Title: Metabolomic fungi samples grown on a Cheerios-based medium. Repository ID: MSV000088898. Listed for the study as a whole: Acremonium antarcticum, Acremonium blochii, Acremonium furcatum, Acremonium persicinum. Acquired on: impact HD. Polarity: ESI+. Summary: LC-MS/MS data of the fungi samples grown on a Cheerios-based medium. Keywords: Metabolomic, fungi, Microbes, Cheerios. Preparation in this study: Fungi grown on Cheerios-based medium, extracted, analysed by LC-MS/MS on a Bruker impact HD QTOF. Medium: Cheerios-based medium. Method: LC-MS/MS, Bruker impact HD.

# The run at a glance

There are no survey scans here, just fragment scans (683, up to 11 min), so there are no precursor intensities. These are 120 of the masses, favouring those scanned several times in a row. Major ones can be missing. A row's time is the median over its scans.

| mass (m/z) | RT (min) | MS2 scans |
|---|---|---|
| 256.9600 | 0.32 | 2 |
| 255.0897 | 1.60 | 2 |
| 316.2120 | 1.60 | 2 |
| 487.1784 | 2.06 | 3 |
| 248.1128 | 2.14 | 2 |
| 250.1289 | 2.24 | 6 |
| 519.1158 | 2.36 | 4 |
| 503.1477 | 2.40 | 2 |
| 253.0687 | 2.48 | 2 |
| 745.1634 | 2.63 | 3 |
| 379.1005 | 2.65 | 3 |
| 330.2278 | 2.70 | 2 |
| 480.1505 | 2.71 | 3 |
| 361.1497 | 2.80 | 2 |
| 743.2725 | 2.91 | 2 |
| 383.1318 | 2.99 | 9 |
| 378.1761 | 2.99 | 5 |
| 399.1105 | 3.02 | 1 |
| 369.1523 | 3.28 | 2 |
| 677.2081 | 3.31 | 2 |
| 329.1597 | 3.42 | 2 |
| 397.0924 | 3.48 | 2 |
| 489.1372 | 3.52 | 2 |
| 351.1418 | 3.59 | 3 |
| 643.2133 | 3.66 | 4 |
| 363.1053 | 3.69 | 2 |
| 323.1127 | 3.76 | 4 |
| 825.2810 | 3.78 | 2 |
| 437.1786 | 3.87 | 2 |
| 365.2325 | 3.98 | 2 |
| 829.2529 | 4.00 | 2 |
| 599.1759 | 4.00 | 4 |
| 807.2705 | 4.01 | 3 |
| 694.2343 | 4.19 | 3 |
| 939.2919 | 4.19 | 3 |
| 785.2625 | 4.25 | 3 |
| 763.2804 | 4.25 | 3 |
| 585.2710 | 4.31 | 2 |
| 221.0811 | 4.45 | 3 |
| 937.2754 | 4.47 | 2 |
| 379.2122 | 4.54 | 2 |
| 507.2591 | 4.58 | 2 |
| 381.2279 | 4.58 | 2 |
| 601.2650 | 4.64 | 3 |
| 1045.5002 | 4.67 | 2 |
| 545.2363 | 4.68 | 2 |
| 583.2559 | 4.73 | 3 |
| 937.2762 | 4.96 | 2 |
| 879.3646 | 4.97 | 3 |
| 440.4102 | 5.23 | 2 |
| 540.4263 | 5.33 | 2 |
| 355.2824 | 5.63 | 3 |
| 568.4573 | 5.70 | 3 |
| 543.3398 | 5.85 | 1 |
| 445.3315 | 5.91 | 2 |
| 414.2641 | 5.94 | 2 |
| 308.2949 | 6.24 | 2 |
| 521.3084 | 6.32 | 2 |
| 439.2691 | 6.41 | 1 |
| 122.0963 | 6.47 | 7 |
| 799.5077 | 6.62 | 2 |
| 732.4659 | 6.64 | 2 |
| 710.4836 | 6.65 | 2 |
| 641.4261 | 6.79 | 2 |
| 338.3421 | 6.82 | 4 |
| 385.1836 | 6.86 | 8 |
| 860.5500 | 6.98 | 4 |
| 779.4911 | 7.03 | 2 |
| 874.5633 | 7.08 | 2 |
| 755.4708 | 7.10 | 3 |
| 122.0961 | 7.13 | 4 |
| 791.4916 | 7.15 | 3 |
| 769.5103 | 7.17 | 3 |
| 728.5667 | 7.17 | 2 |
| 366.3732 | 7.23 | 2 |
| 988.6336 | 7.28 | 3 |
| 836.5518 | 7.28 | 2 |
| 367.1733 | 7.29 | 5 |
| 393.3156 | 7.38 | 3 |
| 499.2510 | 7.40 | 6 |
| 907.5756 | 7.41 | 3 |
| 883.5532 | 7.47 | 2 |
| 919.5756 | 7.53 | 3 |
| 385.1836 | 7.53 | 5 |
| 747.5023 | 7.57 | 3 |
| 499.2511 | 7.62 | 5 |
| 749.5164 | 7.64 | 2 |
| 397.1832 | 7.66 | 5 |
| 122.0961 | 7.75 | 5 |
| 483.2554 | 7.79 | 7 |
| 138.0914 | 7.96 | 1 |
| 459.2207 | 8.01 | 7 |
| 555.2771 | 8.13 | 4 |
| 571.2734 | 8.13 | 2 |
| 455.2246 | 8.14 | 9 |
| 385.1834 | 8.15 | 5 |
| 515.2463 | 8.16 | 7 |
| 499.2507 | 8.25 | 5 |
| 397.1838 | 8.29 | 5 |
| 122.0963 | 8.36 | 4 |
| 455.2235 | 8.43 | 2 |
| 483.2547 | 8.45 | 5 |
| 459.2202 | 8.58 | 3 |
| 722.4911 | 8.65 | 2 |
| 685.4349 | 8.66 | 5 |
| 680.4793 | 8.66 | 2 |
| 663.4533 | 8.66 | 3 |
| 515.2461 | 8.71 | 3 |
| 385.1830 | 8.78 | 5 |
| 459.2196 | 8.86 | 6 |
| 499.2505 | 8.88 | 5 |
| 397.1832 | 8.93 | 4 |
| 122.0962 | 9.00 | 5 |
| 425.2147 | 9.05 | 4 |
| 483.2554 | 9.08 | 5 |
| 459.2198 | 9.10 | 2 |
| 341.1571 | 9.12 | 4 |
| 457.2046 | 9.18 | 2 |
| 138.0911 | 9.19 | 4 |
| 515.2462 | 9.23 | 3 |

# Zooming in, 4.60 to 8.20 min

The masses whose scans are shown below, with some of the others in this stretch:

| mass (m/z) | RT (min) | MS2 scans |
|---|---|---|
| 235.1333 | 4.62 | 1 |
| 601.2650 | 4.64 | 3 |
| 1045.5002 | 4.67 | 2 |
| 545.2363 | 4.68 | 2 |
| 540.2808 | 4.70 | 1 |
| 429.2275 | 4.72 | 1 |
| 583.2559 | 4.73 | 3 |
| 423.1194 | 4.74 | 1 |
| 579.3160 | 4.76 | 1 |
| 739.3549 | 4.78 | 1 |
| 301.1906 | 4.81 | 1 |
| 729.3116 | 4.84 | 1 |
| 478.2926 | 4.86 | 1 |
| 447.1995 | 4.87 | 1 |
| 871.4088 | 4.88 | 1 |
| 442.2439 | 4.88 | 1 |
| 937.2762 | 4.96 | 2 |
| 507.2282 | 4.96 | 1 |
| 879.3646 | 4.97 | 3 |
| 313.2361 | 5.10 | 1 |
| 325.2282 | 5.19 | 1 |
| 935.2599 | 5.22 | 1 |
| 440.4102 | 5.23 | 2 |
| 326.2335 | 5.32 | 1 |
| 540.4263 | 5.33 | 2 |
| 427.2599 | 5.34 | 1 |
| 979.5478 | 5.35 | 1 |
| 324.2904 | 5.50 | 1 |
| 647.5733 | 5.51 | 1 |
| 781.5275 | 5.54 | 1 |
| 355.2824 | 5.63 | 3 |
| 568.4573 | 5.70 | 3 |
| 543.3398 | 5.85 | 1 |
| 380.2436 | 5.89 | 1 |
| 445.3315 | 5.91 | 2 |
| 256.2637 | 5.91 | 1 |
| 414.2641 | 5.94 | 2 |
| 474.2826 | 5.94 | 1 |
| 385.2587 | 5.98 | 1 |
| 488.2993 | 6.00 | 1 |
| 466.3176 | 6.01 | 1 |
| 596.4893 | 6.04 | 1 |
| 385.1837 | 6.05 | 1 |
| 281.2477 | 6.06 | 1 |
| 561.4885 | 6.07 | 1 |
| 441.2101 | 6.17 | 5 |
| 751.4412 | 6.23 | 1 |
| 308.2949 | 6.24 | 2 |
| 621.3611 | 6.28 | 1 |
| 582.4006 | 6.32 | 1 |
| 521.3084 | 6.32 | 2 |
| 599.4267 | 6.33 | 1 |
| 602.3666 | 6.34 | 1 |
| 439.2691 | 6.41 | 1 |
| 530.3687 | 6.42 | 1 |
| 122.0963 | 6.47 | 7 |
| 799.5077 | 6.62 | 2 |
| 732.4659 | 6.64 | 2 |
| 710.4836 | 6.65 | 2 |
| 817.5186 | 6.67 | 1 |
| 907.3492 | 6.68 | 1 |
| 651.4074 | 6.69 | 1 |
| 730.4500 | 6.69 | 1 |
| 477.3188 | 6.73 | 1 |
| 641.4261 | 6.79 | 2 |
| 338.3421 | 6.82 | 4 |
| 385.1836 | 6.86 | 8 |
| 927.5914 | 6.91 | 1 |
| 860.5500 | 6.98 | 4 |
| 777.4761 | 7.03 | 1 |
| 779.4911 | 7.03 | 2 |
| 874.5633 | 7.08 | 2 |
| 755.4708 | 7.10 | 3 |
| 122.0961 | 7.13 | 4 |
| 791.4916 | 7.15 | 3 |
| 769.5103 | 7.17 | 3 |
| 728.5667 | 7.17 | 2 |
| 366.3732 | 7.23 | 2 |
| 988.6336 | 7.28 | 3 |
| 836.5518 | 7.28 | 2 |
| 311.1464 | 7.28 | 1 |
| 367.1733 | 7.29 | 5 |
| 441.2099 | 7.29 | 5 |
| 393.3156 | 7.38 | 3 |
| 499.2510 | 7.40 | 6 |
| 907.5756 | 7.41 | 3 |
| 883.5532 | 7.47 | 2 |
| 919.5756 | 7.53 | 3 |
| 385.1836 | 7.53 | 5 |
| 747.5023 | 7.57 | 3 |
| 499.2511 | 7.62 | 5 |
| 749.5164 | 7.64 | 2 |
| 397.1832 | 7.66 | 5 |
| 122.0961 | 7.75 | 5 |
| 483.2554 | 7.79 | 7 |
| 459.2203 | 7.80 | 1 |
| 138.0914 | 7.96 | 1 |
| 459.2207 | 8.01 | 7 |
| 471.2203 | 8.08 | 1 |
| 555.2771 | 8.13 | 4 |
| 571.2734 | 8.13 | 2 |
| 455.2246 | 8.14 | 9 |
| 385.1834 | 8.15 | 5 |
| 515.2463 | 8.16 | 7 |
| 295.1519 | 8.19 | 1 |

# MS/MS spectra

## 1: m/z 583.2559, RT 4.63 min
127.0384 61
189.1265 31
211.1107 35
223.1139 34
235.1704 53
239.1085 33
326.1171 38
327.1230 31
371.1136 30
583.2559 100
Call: Formula candidates: C33H35N4O6+, score 0.10.

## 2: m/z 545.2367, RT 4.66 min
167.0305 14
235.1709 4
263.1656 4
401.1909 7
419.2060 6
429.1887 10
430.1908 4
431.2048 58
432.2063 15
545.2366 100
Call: Tentative composition C29H37O10+. This scan alone may not settle the call.
Assigned peaks: 263.1656 C16H23O3+; 419.2060 C23H31O7+; 429.1887 C24H29O7+; 431.2048 C24H31O7+; 545.2366 C29H37O10+ precursor

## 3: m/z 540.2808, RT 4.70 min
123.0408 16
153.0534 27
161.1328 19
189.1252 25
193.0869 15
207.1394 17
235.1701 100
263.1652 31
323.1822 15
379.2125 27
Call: Tentative composition C27H42NO10+. This ion alone may not settle the call.
Assigned peaks: 153.0534 C8H9O3+; 161.1328 C12H17+; 193.0869 C11H13O3+; 235.1701 C15H23O2+; 263.1652 C16H23O3+; 323.1822 C18H27O5+; 379.2125 C21H31O6+

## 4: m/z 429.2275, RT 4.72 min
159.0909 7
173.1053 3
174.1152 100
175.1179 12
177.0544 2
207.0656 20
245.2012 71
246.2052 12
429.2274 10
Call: Ion formula C25H33O6+; adduct and structure open. This scan alone may not settle the call. Much of the strong signal is not assigned to this ion.

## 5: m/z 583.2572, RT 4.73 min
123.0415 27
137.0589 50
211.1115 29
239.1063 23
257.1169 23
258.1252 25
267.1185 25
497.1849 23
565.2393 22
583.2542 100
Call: No confident match or formula.

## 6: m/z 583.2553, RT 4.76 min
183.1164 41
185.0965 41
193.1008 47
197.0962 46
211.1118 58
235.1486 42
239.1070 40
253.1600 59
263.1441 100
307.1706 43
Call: Tentative composition C32H39O10+.
Assigned peaks: 183.1164 C14H15+; 185.0965 C13H13O+; 193.1008 C15H13+; 197.0962 C14H13O+; 211.1118 C15H15O+; 235.1486 C18H19+; 239.1070 C16H15O2+; 253.1600 C18H21O+; 263.1441 C19H19O+; 307.1706 C21H23O2+

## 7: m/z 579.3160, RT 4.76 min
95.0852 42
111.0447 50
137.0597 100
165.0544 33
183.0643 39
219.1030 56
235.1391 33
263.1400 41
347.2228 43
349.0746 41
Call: Tentative composition C31H47O10+.
Assigned peaks: 95.0852 C7H11+; 111.0447 C6H7O2+; 137.0597 C8H9O2+; 165.0544 C9H9O3+; 183.0643 C9H11O4+; 347.2228 C21H31O4+

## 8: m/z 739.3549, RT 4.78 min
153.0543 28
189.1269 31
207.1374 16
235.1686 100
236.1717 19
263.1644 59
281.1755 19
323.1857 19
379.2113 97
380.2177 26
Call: Formula candidates: C37H55O15+, score 0.24.

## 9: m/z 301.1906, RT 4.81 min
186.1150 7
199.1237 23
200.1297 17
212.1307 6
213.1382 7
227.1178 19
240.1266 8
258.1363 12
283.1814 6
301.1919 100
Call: C18H25N2O2+; most likely C18H24N2O2 as [M+H]+. No structure assigned. This scan alone may not settle the call.
Assigned peaks: 199.1237 C13H15N2+; 213.1382 C14H17N2+ (loss of C4H8O2); 227.1178 C14H15N2O+ (loss of C4H10O); 283.1814 C18H23N2O+ (loss of H2O); 301.1919 C18H25N2O2+ precursor

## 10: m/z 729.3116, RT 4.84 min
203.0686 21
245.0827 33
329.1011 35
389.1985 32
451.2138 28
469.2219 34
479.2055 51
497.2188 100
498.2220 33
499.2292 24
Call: Formula candidates: C39H45N4O10+, score 0.32.

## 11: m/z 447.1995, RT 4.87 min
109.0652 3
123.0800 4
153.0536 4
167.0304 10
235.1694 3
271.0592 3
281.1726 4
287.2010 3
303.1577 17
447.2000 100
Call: Tentative composition C22H32NaO8+.
Assigned peaks: 109.0652 C7H9O+; 153.0536 C8H9O3+; 167.0304 C6H8NaO4+; 235.1694 C15H23O2+; 271.0592 C13H12NaO5+; 287.2010 C19H27O2+; 447.2000 C22H32NaO8+ precursor

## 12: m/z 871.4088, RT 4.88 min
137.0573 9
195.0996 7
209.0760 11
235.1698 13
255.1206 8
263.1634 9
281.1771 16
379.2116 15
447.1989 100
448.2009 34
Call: No annotation.

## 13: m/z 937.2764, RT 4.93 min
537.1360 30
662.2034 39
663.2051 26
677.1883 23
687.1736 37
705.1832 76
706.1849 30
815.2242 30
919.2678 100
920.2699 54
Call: Neutral losses: H2O to 919.2678.

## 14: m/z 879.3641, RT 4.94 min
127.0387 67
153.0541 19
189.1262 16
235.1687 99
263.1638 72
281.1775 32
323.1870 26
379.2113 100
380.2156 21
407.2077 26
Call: No annotation.

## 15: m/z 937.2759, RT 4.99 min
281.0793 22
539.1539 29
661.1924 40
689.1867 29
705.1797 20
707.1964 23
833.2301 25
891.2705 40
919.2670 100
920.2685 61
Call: Neutral losses: H2O to 919.2670, CH2O2 to 891.2705.

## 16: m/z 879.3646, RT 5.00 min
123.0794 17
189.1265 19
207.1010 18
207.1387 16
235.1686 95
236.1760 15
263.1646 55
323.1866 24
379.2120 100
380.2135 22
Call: No confident match or formula.

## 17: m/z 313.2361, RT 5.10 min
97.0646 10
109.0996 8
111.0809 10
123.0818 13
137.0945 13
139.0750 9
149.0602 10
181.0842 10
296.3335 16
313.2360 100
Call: Tentative composition C18H33O4+. This ion alone may not settle the call.
Assigned peaks: 97.0646 C6H9O+; 109.0996 C8H13+; 111.0809 C7H11O+; 137.0945 C9H13O+; 139.0750 C8H11O2+; 149.0602 C9H9O2+; 313.2360 C18H33O4+ precursor

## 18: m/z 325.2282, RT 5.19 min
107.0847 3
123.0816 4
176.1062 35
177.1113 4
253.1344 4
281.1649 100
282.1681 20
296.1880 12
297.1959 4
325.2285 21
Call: Ion formula C21H29N2O+; adduct and structure open. Class: Benzene and substituted derivatives.
Assigned peaks: 176.1062 C11H14NO+; 253.1344 C16H17N2O+ (loss of C5H12); 281.1649 C18H21N2O+ (loss of C3H8); 325.2285 C21H29N2O+ precursor

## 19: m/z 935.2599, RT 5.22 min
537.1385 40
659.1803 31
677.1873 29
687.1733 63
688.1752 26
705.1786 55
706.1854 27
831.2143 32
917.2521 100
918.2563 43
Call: Neutral losses: H2O to 917.2521.

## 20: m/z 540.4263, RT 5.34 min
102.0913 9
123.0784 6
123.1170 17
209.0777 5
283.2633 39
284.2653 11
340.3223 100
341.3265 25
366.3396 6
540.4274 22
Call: C31H58NO6+; most likely C31H57NO6 as [M+H]+. No structure assigned. Class: Fatty Acyls.
Assigned peaks: 102.0913 C5H12NO+; 123.1170 C9H15+; 283.2633 C18H35O2+; 340.3223 C21H42NO2+; 540.4274 C31H58NO6+ precursor
Structure candidates for C31H57NO6 [M+H]+, most likely first: 23% CCCCCCCCCCCCCCCC(=O)OCCN1C(C)(C)CC(OC(=O)CCC(=O)O)CC1(C)C (in silico); 77% none of these

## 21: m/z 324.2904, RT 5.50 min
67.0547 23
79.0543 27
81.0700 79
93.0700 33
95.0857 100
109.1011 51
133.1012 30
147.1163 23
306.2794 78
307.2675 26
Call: Ion formula C20H38NO2+; adduct and structure open.
Assigned peaks: 67.0547 C5H7+; 79.0543 C6H7+; 81.0700 C6H9+; 93.0700 C7H9+; 95.0857 C7H11+; 109.1011 C8H13+; 133.1012 C10H13+; 147.1163 C11H15+; 306.2794 C20H36NO+ (loss of H2O)

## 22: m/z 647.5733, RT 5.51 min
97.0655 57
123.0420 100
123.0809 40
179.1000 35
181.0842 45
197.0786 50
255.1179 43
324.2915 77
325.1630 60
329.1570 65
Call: Tentative composition C40H75N2O4+. This ion alone may not settle the call.

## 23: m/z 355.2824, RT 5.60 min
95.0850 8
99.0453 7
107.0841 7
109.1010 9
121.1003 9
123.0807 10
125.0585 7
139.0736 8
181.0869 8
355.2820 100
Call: Tentative composition C21H39O4+. This scan alone may not settle the call.
Assigned peaks: 95.0850 C7H11+; 107.0841 C8H11+; 109.1010 C8H13+; 121.1003 C9H13+; 125.0585 C7H9O2+; 181.0869 C10H13O3+; 355.2820 C21H39O4+ precursor

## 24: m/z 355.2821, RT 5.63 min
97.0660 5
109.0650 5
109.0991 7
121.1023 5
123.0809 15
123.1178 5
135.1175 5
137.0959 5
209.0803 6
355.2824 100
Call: Tentative composition C21H39O4+. This scan alone may not settle the call.

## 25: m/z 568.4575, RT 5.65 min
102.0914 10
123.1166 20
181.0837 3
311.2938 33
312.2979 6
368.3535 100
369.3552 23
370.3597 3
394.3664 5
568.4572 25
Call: C33H62NO6+; most likely C33H61NO6 as [M+H]+. No structure assigned.
Assigned peaks: 102.0914 C5H12NO+; 123.1166 C9H15+; 311.2938 C20H39O2+; 368.3535 C23H46NO2+; 394.3664 C25H48NO2+; 568.4572 C33H62NO6+ precursor
Structure candidates for C33H61NO6 [M+H]+, most likely first: 21% CCCCCCCCCCCCCCCCCC(=O)OCCN1C(C)(C)CC(OC(=O)CCC(=O)O)CC1(C)C (in silico); 79% none of these

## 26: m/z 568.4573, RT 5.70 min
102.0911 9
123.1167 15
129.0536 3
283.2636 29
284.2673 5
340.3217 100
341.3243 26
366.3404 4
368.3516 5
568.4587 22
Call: C33H62NO6+; most likely C33H61NO6 as [M+H]+. No structure assigned. This scan alone may not settle the call.
Assigned peaks: 102.0911 C5H12NO+; 123.1167 C9H15+; 283.2636 C18H35O2+; 340.3217 C21H42NO2+; 368.3516 C23H46NO2+; 568.4587 C33H62NO6+ precursor
Structure candidates for C33H61NO6 [M+H]+, most likely first: 15% CCCCCCCCCCCCCCCCCC(=O)OCCN1C(C)(C)CC(OC(=O)CCC(=O)O)CC1(C)C (in silico); 85% none of these

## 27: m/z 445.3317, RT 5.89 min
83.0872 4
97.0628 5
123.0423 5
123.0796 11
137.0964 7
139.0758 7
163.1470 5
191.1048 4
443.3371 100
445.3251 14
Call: Tentative composition C28H45O4+. This scan alone may not settle the call. Much of the strong signal is not assigned to this ion.

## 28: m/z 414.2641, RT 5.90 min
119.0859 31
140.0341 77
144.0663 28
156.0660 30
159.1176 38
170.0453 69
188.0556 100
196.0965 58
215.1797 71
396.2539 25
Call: C25H36NO4+; most likely C25H35NO4 as [M+H]+. No structure assigned.
Assigned peaks: 119.0859 C9H11+; 140.0341 C6H6NO3+; 144.0663 C6H10NO3+; 156.0660 C7H10NO3+; 159.1176 C12H15+; 170.0453 C7H8NO4+; 196.0965 C10H14NO3+; 215.1797 C16H23+; 396.2539 C25H34NO3+ (loss of H2O)
Structure candidates for C25H35NO4 [M+H]+, most likely first: 48% Phomasetin, CC=CC=CC1C(C)=CC2CC(C)CCC2C1(C)C(O)=C1C(=O)C(CO)N(C)C1=O; 16% Coniosetin, CC=CC=CC1C(C)=CC2CC(C)CCC2C1(C)C(O)=C1C(=O)C(C(C)O)N=C1O; 36% none of these

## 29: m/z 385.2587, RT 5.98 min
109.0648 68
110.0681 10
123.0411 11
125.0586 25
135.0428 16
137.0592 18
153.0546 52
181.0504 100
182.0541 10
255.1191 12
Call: C21H37O6+; most likely C21H36O6 as [M+H]+. No structure assigned.
Assigned peaks: 109.0648 C7H9O+; 125.0586 C7H9O2+; 135.0428 C8H7O2+; 137.0592 C8H9O2+; 153.0546 C8H9O3+; 181.0504 C9H9O4+
Structure candidates for C21H36O6 [M+H]+, most likely first: 11% tributyl cyclohexane-1,2,3-tricarboxylate, CCCCOC(=O)C1CCCC(C(=O)OCCCC)C1C(=O)OCCCC; 7% tributyl cyclohexane-1,2,4-tricarboxylate, CCCCOC(=O)C1CCC(C(=O)OCCCC)C(C(=O)OCCCC)C1; 4% tributyl cyclohexane-1,3,5-tricarboxylate, CCCCOC(=O)C1CC(C(=O)OCCCC)CC(C(=O)OCCCC)C1; 3% tris(2-methylpropyl) cyclohexane-1,2,3-tricarboxylate, CC(C)COC(=O)C1CCCC(C(=O)OCC(C)C)C1C(=O)OCC(C)C; 75% none of these

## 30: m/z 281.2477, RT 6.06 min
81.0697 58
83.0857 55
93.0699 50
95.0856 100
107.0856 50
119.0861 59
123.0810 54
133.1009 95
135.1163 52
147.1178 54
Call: A weak lead: FA 18:1;O, C18H34O3, [M+H-H2O]+.
Assigned peaks: 81.0697 C6H9+; 83.0857 C6H11+; 93.0699 C7H9+; 95.0856 C7H11+; 107.0856 C8H11+; 119.0861 C9H11+; 133.1009 C10H13+; 135.1163 C10H15+; 147.1178 C11H15+

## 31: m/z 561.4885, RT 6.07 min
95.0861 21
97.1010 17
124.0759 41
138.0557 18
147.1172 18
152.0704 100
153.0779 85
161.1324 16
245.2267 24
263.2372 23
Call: Ion formula C36H65O4+; adduct and structure open. This scan alone may not settle the call.
Assigned peaks: 95.0861 C7H11+; 97.1010 C7H13+; 147.1172 C11H15+; 161.1324 C12H17+; 245.2267 C18H29+; 263.2372 C18H31O+

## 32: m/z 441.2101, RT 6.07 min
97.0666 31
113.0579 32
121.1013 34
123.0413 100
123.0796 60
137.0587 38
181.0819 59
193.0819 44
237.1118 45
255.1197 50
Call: C20H34NaO9+; most likely C20H34O9 as [M+Na]+. No structure assigned. This scan alone may not settle the call.
Assigned peaks: 113.0579 C4H10NaO2+; 121.1013 C9H13+; 137.0587 C8H9O2+; 181.0819 C8H14NaO3+; 193.0819 C9H14NaO3+; 237.1118 C13H17O4+; 255.1197 C11H20NaO5+

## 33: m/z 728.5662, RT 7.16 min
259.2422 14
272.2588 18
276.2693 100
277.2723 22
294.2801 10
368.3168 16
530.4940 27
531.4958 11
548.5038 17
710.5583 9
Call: [M+H]+ of HexCer 35:2;O3, C41H77NO9.
Assigned peaks: 259.2422 C19H31+; 272.2588 C16H34NO2+; 276.2693 C19H34N+; 294.2801 C19H36NO+; 368.3168 C22H42NO3+; 530.4940 C35H64NO2+; 548.5038 C35H66NO3+; 710.5583 C41H76NO8+ (loss of H2O)

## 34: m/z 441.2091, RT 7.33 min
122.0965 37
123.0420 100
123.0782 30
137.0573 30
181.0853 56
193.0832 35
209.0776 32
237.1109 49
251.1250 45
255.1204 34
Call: Tentative composition C20H34NaO9+. This scan alone may not settle the call.
Assigned peaks: 137.0573 C6H10NaO2+; 181.0853 C10H13O3+; 193.0832 C9H14NaO3+; 209.0776 C9H14NaO4+; 251.1250 C12H20NaO4+

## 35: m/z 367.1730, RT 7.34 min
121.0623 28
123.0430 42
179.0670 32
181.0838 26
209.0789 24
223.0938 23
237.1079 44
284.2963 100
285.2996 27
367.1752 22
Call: Tentative composition C19H27O7+. This scan alone may not settle the call. Much of the strong signal is not assigned to this ion.

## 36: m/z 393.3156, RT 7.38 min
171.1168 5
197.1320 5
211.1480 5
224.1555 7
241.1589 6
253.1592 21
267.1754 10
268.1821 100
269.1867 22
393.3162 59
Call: C28H41O+; most likely C28H40O as [M+H]+. No structure assigned. This scan alone may not settle the call.
Assigned peaks: 171.1168 C13H15+; 197.1320 C15H17+; 211.1480 C16H19+; 241.1589 C17H21O+; 253.1592 C18H21O+; 267.1754 C19H23O+; 393.3162 C28H41O+ precursor

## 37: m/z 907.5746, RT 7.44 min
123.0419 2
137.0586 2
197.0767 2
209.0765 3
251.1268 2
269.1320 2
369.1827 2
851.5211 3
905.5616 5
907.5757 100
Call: C48H84NaO14+; most likely C48H84O14 as [M+Na]+. No structure assigned.
Assigned peaks: 137.0586 C8H9O2+; 197.0767 C8H14NaO4+; 209.0765 C9H14NaO4+; 269.1320 C21H17+; 907.5757 C48H84NaO14+ precursor
Structure candidates for C48H84O14 [M+Na]+, most likely first: 43% Alborixin, CCC1OC(C2(C)CC(C)C(O)(C3(C)CCC(C(O)C4(O)OC(CC5(O)OC(C(C)C(O)CC6OC(C(C)C(=O)O)C(C)CC6C)CCC5C)C(C)CC4C)O3)O2)CCC1(C)O; 19% CCC1OC(C2(C)CC(C)C(O)(C3(C)CCC(C(OC)C4(O)OC(CC5(O)OC(C(C)C(O)CC6CCC(C)C(C(C)C(=O)O)O6)CCC5C)C(C)CC4C)O3)O2)CCC1(C)O; 38% none of these

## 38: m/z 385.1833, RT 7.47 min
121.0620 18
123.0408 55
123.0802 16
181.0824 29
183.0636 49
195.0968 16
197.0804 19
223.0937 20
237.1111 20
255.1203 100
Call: Tentative composition C17H30NaO8+.
Assigned peaks: 121.0620 C6H10NaO+; 181.0824 C8H14NaO3+; 197.0804 C10H13O4+; 223.0937 C10H16NaO4+; 237.1111 C11H18NaO4+

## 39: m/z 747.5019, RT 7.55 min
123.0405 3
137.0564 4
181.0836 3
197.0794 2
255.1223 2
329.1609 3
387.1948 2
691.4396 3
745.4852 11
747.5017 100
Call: Neutral losses: C4H8 to 691.4396.

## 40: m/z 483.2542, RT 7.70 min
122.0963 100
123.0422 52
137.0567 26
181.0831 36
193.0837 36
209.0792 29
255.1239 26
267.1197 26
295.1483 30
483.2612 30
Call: Tentative composition C23H40NaO9+. This scan alone may not settle the call.
Assigned peaks: 137.0567 C6H10NaO2+; 181.0831 C8H14NaO3+; 193.0837 C9H14NaO3+; 255.1239 C13H19O5+; 267.1197 C12H20NaO5+

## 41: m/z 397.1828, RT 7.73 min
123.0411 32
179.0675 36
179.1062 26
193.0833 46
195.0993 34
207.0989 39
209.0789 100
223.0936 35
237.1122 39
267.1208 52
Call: C18H30NaO8+; most likely C18H30O8 as [M+Na]+. No structure assigned. This scan alone may not settle the call.
Assigned peaks: 179.0675 C8H12NaO3+; 179.1062 C11H15O2+; 193.0833 C9H14NaO3+; 195.0993 C9H16NaO3+; 207.0989 C10H16NaO3+; 223.0936 C10H16NaO4+; 237.1122 C13H17O4+

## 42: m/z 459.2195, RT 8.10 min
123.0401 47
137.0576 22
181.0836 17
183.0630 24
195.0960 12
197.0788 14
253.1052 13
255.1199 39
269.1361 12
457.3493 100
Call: Probably not a sample metabolite as such: magnesium adduct ion, MgC16H38N3O8Cl+.

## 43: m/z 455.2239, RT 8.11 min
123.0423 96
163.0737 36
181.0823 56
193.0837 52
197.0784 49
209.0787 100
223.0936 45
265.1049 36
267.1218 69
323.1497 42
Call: C21H36NaO9+; most likely C21H36O9 as [M+Na]+. No structure assigned. This scan alone may not settle the call.
Assigned peaks: 181.0823 C8H14NaO3+; 193.0837 C9H14NaO3+; 197.0784 C8H14NaO4+; 223.0936 C10H16NaO4+; 265.1049 C12H18NaO5+

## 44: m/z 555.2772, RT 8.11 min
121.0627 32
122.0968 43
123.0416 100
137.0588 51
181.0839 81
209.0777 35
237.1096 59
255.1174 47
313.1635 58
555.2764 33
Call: C26H44NaO11+; most likely C26H44O11 as [M+Na]+. No structure assigned. This scan alone may not settle the call.
Assigned peaks: 121.0627 C6H10NaO+; 137.0588 C8H9O2+; 181.0839 C8H14NaO3+; 209.0777 C9H14NaO4+; 255.1174 C20H15+; 555.2764 C26H44NaO11+ precursor

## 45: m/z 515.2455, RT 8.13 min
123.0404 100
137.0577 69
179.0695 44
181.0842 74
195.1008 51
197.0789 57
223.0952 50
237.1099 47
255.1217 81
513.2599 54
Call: Tentative composition C23H40NaO11+. This scan alone may not settle the call.
Assigned peaks: 137.0577 C6H10NaO2+; 179.0695 C10H11O3+; 195.1008 C11H15O3+

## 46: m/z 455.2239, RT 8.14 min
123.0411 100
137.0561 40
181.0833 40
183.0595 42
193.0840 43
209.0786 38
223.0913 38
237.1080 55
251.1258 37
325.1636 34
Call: C21H36NaO9+; most likely C21H36O9 as [M+Na]+. No structure assigned.
Assigned peaks: 137.0561 C6H10NaO2+; 181.0833 C8H14NaO3+; 237.1080 C11H18NaO4+

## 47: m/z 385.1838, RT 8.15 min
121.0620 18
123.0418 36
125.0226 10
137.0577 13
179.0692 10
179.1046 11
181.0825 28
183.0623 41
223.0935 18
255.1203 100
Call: Tentative composition C17H30NaO8+.
Assigned peaks: 121.0620 C6H10NaO+; 125.0226 C6H5O3+; 137.0577 C6H10NaO2+; 179.0692 C10H11O3+; 179.1046 C9H16NaO2+; 181.0825 C8H14NaO3+; 183.0623 C7H12NaO4+; 223.0935 C10H16NaO4+

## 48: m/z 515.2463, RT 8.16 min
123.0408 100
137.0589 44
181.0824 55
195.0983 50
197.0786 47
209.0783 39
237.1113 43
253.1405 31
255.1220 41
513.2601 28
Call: Tentative composition C23H40NaO11+. This scan alone may not settle the call.
Assigned peaks: 137.0589 C8H9O2+; 181.0824 C8H14NaO3+; 195.0983 C9H16NaO3+; 197.0786 C8H14NaO4+; 209.0783 C9H14NaO4+; 237.1113 C13H17O4+; 253.1405 C12H22NaO4+; 255.1220 C13H19O5+

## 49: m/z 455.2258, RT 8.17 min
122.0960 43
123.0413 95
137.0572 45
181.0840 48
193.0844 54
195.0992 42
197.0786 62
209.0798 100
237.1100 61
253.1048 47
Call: C21H36NaO9+; most likely C21H36O9 as [M+Na]+. No structure assigned. This scan alone may not settle the call.
Assigned peaks: 137.0572 C6H10NaO2+; 195.0992 C9H16NaO3+; 197.0786 C8H14NaO4+; 209.0798 C11H13O4+

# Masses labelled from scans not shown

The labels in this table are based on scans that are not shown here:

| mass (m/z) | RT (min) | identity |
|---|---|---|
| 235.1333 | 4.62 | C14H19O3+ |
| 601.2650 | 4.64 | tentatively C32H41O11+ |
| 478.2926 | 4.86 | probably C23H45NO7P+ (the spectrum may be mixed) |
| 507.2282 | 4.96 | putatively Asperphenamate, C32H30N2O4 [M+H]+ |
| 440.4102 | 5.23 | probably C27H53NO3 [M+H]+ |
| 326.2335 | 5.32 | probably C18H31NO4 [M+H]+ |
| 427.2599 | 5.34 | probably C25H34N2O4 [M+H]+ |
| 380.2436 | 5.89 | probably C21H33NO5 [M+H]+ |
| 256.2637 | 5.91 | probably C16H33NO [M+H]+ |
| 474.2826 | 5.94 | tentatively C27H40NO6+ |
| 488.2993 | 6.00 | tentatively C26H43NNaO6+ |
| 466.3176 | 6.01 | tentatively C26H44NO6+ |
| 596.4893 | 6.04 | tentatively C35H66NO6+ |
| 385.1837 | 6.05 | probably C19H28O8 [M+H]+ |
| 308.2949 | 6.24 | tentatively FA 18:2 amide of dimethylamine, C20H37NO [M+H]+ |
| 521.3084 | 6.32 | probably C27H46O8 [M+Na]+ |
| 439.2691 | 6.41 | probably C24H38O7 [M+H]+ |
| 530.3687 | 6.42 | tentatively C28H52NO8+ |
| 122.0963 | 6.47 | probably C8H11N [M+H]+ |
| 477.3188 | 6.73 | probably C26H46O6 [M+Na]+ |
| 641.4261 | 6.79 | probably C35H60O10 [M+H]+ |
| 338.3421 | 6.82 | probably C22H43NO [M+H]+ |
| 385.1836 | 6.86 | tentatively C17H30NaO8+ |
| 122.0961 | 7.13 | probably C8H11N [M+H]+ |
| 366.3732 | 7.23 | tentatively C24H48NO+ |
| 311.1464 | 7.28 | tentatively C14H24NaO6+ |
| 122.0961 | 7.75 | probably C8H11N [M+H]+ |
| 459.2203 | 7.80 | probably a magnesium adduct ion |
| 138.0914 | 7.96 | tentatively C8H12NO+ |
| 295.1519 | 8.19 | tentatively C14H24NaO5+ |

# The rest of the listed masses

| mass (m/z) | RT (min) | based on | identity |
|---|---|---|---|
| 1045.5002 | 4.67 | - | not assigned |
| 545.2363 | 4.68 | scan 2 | tentatively C29H37O10+ |
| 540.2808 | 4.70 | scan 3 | tentatively C27H42NO10+ |
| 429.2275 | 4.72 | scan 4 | probably C25H33O6+ (the spectrum may be mixed) |
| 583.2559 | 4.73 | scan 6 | tentatively C32H39O10+ |
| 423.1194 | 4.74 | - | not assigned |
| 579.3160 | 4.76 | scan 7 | tentatively C31H47O10+ |
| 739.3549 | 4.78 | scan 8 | not assigned |
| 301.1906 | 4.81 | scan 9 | probably C18H24N2O2 [M+H]+ |
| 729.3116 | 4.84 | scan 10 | not assigned |
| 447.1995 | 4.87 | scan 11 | tentatively C22H32NaO8+ |
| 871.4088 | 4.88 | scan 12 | not assigned |
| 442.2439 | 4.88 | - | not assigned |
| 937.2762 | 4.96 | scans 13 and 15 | not assigned |
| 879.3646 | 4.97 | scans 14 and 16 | not assigned |
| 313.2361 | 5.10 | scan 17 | tentatively C18H33O4+ |
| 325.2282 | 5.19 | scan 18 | C21H29N2O+ |
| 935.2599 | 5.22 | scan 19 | not assigned |
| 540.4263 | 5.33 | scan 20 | probably C31H57NO6 [M+H]+ |
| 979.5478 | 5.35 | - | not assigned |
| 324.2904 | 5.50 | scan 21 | C20H38NO2+ |
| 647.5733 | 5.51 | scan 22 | tentatively C40H75N2O4+ |
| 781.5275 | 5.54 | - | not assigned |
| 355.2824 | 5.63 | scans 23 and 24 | tentatively C21H39O4+ |
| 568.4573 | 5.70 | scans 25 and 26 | probably C33H61NO6 [M+H]+ |
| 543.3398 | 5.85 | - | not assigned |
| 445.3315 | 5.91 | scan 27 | tentatively C28H45O4+ (the spectrum may be mixed) |
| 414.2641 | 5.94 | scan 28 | probably C25H35NO4 [M+H]+ |
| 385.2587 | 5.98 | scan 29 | probably C21H36O6 [M+H]+ |
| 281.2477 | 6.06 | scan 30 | tentatively FA 18:1;O, C18H34O3 [M+H-H2O]+ |
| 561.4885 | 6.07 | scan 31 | probably C36H65O4+ |
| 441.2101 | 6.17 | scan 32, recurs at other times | probably C20H34O9 [M+Na]+ (perhaps background, or a peak's tail) |
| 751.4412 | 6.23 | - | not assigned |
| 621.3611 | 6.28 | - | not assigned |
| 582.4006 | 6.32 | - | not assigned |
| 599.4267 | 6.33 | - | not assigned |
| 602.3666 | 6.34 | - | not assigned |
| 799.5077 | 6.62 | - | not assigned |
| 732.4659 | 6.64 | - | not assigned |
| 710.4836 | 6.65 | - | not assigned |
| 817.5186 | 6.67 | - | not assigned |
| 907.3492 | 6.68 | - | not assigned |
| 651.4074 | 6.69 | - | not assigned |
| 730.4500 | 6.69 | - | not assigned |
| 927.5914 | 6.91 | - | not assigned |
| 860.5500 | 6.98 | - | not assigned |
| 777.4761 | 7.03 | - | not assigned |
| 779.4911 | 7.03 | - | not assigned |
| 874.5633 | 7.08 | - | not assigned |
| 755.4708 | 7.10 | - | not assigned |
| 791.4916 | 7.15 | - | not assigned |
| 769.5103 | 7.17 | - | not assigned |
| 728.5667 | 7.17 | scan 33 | HexCer 35:2;O3, C41H77NO9 [M+H]+ |
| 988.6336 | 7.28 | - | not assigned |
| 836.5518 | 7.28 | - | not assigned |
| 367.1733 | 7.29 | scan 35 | tentatively C19H27O7+ (the spectrum may be mixed) |
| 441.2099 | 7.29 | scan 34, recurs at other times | tentatively C20H34NaO9+ (perhaps background, or a peak's tail) |
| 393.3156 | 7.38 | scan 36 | probably C28H40O [M+H]+ |
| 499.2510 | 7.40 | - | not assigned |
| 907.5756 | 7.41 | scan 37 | probably C48H84O14 [M+Na]+ |
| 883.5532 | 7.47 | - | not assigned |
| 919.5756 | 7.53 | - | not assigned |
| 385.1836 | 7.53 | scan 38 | tentatively C17H30NaO8+ |
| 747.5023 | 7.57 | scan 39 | not assigned |
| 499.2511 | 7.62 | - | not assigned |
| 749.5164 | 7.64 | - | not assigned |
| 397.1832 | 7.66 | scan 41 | probably C18H30O8 [M+Na]+ |
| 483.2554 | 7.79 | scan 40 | tentatively C23H40NaO9+ |
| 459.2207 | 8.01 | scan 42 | probably a magnesium adduct ion |
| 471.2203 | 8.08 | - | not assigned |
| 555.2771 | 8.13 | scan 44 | probably C26H44O11 [M+Na]+ |
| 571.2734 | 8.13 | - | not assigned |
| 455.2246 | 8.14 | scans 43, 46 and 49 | probably C21H36O9 [M+Na]+ |
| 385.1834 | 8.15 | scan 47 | tentatively C17H30NaO8+ |
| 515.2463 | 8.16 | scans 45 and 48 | tentatively C23H40NaO11+ |